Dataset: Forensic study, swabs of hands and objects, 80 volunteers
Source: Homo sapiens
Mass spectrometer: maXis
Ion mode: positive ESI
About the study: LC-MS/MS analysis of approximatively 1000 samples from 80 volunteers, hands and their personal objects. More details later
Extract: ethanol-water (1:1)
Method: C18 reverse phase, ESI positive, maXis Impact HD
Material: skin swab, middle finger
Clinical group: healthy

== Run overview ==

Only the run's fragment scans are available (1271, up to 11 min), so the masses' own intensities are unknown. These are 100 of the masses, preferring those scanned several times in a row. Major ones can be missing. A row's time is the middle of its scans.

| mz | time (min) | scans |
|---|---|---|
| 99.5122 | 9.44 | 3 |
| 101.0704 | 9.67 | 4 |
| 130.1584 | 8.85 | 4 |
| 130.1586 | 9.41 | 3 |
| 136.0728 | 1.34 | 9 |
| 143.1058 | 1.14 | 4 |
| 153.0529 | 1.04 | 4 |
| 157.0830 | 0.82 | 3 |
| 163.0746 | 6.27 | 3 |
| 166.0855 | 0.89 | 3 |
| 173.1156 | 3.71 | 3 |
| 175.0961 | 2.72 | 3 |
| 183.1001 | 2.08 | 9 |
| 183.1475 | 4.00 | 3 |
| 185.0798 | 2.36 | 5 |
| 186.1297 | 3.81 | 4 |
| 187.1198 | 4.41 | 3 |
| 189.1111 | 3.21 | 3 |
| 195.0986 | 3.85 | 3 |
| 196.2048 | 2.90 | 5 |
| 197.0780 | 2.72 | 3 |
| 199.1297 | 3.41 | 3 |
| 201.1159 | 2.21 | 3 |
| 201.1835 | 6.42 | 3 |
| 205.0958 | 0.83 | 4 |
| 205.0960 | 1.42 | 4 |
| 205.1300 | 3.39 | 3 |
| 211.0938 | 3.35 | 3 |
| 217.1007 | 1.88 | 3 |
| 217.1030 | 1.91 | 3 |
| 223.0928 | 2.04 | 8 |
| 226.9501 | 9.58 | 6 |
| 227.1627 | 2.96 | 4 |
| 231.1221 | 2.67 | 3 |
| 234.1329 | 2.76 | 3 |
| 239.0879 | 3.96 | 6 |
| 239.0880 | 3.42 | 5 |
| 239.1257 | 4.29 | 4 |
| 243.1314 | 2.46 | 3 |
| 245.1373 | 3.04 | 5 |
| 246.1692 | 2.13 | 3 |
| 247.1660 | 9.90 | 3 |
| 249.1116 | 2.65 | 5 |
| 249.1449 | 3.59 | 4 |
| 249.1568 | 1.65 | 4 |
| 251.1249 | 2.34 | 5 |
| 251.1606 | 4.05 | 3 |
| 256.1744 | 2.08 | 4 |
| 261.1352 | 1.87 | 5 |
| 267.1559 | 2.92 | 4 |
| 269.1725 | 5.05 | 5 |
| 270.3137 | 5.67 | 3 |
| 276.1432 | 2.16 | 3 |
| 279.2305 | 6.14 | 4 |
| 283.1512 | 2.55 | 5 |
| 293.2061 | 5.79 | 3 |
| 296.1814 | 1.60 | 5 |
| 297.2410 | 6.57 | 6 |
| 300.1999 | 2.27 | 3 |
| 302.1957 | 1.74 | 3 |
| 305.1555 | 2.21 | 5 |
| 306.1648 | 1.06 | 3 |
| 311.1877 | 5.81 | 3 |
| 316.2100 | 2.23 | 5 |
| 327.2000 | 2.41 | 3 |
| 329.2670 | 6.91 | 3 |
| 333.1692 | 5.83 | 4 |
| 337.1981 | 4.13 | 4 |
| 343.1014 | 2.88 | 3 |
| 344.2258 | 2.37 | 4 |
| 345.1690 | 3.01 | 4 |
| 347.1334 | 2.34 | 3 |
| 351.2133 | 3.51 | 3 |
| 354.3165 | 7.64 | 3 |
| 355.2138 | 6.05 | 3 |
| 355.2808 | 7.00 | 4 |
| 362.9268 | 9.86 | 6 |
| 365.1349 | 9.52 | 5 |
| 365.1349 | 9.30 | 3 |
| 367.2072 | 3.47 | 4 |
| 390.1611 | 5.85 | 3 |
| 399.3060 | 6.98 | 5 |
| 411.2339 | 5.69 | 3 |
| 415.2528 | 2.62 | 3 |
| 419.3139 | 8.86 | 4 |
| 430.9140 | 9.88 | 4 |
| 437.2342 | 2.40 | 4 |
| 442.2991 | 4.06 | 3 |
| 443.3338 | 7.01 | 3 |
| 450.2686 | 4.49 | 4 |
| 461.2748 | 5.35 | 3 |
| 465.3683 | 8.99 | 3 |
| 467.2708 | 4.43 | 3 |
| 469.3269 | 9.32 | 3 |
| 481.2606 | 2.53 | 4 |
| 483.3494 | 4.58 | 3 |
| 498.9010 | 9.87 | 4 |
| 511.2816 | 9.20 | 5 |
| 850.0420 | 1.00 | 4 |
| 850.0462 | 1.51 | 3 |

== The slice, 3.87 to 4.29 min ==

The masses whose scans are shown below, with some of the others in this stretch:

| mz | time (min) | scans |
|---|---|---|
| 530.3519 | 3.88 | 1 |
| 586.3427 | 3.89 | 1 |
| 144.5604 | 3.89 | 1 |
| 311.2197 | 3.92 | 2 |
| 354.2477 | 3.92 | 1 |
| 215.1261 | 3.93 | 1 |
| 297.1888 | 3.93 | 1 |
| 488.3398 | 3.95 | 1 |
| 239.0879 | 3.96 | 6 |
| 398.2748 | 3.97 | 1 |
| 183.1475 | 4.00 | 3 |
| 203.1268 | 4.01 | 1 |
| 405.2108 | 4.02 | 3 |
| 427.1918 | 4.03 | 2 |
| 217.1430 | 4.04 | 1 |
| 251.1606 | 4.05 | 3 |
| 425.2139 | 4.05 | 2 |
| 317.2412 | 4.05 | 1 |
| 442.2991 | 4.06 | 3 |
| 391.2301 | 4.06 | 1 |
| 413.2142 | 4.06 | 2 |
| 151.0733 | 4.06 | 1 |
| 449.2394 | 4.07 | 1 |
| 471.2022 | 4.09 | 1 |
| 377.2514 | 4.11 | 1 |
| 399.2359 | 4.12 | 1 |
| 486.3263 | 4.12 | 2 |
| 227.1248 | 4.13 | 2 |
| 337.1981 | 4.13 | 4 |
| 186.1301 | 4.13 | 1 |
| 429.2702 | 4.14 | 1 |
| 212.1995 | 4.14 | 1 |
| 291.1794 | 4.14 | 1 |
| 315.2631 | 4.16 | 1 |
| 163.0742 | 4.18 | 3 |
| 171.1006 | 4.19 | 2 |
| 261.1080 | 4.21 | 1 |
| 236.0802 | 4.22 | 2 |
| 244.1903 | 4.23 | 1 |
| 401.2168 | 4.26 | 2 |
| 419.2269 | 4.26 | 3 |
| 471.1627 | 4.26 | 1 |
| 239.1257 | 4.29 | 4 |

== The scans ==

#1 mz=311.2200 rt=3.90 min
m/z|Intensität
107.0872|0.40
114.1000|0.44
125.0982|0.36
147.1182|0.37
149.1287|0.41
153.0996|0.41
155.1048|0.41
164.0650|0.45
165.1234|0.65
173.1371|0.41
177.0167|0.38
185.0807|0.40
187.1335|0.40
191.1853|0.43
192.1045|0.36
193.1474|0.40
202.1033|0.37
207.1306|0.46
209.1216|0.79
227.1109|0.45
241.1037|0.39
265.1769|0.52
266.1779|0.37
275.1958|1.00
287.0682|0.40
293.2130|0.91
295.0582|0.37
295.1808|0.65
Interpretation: Tentative composition C18H31O4+. Much of the strong signal is not assigned to this ion.

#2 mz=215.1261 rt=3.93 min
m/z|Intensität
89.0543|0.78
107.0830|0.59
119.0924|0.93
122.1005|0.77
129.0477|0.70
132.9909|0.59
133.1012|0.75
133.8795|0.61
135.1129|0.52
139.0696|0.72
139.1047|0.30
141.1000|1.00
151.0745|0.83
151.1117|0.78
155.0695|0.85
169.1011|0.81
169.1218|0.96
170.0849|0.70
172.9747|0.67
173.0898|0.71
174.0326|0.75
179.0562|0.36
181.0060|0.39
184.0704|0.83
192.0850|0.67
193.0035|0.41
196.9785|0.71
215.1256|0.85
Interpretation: Losses from the precursor: CH2O2 to 169.1218. Small ions: 151.1117 C10H15O+. No confident formula. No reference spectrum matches.

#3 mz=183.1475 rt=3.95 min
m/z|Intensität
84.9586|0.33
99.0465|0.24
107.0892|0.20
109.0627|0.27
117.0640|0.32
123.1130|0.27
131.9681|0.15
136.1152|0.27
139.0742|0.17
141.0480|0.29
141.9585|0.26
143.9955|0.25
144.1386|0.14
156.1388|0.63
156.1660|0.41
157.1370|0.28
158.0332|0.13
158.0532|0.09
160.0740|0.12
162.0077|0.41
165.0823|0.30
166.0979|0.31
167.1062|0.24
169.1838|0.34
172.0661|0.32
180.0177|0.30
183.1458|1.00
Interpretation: Small ions: 144.1386 C8H18NO+. No confident formula. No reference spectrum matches.

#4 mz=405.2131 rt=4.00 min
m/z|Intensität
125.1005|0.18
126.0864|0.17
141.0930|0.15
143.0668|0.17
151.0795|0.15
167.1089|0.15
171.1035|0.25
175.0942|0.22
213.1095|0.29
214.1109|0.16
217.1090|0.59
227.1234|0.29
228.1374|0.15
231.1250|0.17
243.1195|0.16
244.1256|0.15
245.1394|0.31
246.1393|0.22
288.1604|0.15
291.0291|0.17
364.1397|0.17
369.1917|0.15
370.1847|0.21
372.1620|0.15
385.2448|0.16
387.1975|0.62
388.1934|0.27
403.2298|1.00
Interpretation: Losses from the precursor: 2 H2O to 369.1917. No confident formula. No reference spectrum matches.

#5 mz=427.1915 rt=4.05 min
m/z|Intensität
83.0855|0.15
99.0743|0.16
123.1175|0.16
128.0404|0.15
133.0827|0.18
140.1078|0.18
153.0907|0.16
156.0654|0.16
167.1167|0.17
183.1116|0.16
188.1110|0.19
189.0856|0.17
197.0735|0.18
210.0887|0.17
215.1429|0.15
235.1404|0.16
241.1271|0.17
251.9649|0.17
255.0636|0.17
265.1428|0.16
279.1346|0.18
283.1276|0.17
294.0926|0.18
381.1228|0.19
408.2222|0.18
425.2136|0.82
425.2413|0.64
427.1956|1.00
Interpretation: Small ions: 123.1175 C9H15+, 83.0855 C6H11+. No confident formula. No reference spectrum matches.

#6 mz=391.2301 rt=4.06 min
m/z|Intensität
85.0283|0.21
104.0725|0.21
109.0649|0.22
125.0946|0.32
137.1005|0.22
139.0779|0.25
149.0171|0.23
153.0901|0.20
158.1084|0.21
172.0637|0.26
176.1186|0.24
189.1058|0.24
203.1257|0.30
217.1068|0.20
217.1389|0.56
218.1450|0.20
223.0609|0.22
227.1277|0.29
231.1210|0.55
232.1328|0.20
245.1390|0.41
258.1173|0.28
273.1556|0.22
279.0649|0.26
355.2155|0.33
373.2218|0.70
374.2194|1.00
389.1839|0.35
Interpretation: Tentative composition C20H33F2O5+. A better scan would help confirm this.

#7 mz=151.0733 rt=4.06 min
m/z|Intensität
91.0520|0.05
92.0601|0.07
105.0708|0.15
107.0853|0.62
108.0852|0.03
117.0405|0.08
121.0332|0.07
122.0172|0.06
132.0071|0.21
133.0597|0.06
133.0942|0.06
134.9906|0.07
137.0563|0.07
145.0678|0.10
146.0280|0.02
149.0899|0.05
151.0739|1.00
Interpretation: Tentative composition C7H12NaO2+. A better scan would help confirm this.

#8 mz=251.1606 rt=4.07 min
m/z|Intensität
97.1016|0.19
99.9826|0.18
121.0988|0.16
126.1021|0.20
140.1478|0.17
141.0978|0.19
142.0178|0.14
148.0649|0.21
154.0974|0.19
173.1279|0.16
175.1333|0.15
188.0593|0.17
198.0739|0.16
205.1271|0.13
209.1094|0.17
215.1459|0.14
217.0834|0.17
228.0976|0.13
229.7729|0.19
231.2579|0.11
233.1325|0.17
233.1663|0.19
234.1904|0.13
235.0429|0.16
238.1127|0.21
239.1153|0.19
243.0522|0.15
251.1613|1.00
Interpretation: Small ions: 97.1016 C7H13+. No confident formula. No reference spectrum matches.

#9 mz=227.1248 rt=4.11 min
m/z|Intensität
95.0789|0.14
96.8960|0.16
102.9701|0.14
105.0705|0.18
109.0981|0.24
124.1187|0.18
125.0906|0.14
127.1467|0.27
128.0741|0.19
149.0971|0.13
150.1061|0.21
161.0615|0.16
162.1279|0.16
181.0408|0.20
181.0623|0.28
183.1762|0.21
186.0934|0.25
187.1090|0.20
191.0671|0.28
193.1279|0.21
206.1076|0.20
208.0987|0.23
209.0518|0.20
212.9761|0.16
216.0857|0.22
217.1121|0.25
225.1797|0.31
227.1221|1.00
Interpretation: Small ions: 127.1467 C9H19+. No confident formula. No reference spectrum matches.

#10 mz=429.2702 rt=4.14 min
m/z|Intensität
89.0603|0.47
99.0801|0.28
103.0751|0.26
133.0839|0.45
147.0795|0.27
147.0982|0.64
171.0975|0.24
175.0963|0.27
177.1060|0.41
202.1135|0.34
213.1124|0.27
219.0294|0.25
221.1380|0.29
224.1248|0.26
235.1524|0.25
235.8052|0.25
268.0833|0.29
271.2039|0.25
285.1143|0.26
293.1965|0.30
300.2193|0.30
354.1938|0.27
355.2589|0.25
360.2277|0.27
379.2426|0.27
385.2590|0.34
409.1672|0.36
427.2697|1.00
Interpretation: Tentative composition C19H41O10+. A better scan would help confirm this. Much of the strong signal is not assigned to this ion.

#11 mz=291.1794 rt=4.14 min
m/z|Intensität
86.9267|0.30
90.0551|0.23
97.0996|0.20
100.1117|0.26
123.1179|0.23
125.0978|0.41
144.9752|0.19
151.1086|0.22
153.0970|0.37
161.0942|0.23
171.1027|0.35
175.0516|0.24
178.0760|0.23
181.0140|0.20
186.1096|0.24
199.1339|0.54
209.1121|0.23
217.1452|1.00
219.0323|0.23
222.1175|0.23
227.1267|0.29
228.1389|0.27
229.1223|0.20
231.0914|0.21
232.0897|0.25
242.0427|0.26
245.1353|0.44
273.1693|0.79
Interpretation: Tentative composition C14H27O6+. Much of the strong signal is not assigned to this ion.

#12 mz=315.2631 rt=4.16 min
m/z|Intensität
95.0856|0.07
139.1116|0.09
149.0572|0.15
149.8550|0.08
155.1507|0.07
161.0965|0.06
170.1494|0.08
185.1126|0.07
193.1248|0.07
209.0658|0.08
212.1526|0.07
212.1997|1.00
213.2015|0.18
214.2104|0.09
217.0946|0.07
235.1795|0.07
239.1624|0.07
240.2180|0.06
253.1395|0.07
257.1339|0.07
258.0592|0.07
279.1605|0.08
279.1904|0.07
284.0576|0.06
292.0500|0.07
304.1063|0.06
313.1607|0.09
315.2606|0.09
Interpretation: Tentative composition C17H35N2O3+. Confidence 0.59.
Assigned peaks: 95.0856 C7H11+; 139.1116 C9H15O+ (loss of C8H20N2O2); 161.0965 C11H13O+; 212.1997 C13H26NO+ (loss of C4H9NO2); 235.1795 C14H23N2O+; 315.2606 C17H35N2O3+ (precursor)

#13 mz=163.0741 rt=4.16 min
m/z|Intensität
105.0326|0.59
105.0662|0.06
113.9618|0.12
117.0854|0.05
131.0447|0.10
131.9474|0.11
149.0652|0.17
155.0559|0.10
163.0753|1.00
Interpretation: Tentative composition C10H11O2+.

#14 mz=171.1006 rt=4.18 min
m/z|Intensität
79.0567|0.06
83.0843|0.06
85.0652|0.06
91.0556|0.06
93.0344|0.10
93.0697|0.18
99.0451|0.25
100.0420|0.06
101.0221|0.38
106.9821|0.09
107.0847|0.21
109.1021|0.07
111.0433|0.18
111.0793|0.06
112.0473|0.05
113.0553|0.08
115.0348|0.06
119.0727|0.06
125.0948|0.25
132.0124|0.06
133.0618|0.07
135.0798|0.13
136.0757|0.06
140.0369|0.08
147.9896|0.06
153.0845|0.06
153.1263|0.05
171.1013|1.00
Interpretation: C9H15O3+; most likely C9H14O3 as [M+H]+. No structure assigned.

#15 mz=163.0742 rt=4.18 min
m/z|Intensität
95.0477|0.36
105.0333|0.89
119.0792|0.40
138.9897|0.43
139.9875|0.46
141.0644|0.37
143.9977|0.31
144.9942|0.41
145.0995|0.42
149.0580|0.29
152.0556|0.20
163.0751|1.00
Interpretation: The ion is C10H11O2+. A better scan would help confirm this. Much of the strong signal is not assigned to this ion.

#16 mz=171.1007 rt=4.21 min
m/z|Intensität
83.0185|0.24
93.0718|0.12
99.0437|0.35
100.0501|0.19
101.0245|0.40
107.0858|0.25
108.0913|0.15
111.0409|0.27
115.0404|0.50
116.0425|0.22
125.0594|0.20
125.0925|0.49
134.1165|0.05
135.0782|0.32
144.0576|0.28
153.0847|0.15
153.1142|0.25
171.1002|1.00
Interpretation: The ion is C9H15O3+. A better scan would help confirm this.

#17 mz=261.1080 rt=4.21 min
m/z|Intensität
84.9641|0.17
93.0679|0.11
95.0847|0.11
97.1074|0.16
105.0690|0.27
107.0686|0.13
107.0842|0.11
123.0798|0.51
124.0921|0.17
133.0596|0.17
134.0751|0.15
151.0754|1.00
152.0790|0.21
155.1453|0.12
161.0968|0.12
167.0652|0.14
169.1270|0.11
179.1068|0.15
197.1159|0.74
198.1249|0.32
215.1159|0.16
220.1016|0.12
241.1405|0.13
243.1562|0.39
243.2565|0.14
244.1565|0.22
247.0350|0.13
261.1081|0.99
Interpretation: Tentative composition C13H18NaO4+. Another ion of the same compound would help confirm this. Confidence 0.79.
Assigned peaks: 95.0847 C7H11+ (loss of C6H7NaO4); 105.0690 C8H9+ (loss of C5H9NaO4); 107.0842 C8H11+ (loss of C5H7NaO4); 123.0798 C8H11O+ (loss of C5H7NaO3); 151.0754 C9H11O2+ (loss of C4H7NaO2); 161.0968 C11H13O+ (loss of C2H5NaO3); 179.1068 C11H15O2+ (loss of C2H3NaO2); 197.1159 C11H17O3+ (loss of C2HNaO); 261.1081 C13H18NaO4+ (precursor)

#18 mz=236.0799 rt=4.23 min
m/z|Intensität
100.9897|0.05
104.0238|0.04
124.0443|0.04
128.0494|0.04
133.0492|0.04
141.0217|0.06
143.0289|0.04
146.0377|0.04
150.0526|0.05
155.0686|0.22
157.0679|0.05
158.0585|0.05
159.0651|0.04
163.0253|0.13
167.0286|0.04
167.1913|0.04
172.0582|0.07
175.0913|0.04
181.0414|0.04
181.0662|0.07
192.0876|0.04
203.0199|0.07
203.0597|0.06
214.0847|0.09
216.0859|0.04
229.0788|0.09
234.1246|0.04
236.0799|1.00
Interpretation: Small ions: 128.0494 C9H6N+. No confident formula. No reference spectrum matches.

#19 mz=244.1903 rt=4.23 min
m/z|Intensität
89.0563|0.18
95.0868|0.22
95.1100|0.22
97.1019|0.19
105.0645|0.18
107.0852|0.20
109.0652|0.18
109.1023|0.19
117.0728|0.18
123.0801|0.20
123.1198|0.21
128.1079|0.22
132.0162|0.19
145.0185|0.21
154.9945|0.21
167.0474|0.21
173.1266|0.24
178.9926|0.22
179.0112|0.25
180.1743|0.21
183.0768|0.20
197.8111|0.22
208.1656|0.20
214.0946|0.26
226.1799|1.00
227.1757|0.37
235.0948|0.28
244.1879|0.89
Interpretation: Losses from the precursor: H2O to 226.1799, CH2O2 + H2O to 180.1743. Small ions: 97.1019 C7H13+. No confident formula. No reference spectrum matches.

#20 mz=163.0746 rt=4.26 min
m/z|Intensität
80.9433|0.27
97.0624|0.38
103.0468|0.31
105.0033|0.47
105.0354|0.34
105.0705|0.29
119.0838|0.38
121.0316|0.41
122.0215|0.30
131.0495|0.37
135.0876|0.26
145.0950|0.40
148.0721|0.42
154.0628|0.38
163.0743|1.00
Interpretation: Tentative composition C10H11O2+. A better scan would help confirm this. Much of the strong signal is not assigned to this ion.

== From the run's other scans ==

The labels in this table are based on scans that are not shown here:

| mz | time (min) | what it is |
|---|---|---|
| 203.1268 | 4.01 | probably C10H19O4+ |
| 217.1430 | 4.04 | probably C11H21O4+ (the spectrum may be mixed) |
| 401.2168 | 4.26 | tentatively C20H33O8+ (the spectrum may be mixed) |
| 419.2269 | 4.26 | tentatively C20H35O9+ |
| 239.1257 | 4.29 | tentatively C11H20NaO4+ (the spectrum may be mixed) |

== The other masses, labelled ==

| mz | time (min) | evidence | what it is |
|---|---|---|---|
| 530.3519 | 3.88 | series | probably an ethoxylated polymer, one of a series 44.026 Da apart in neutral mass |
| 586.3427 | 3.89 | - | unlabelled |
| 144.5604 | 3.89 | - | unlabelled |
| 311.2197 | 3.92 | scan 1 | tentatively C18H31O4+ (the spectrum may be mixed) |
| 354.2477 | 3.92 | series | probably an ethoxylated polymer, one of a series 44.026 Da apart in neutral mass |
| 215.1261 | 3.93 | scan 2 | unlabelled |
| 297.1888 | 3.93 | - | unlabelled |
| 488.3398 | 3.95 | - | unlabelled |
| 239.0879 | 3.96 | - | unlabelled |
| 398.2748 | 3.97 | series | probably an ethoxylated polymer, one of a series 44.026 Da apart in neutral mass |
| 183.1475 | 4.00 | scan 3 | unlabelled |
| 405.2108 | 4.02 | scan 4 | unlabelled |
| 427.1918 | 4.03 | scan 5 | unlabelled |
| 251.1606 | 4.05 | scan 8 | unlabelled |
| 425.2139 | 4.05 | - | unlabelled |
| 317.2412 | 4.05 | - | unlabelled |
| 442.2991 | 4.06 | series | probably an ethoxylated polymer, one of a series 44.026 Da apart in neutral mass |
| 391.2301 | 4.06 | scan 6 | tentatively C20H33F2O5+ |
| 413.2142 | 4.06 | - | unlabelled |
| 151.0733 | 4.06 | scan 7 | tentatively C7H12NaO2+ |
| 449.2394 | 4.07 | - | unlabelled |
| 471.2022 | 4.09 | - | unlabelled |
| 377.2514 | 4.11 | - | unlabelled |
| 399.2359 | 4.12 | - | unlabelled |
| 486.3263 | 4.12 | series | probably an ethoxylated polymer, one of a series 44.026 Da apart in neutral mass |
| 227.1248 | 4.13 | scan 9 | unlabelled |
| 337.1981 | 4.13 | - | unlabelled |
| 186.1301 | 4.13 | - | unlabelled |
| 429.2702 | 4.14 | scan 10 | tentatively C19H41O10+ (the spectrum may be mixed) |
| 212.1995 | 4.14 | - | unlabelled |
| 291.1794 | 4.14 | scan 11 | tentatively C14H27O6+ (the spectrum may be mixed) |
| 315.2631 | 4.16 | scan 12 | tentatively C17H35N2O3+ |
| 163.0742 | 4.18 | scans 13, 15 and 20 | tentatively C10H11O2+ |
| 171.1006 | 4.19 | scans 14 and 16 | probably C9H14O3 [M+H]+ |
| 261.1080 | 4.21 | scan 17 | tentatively C13H18NaO4+ |
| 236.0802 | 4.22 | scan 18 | unlabelled |
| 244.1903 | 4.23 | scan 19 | unlabelled |
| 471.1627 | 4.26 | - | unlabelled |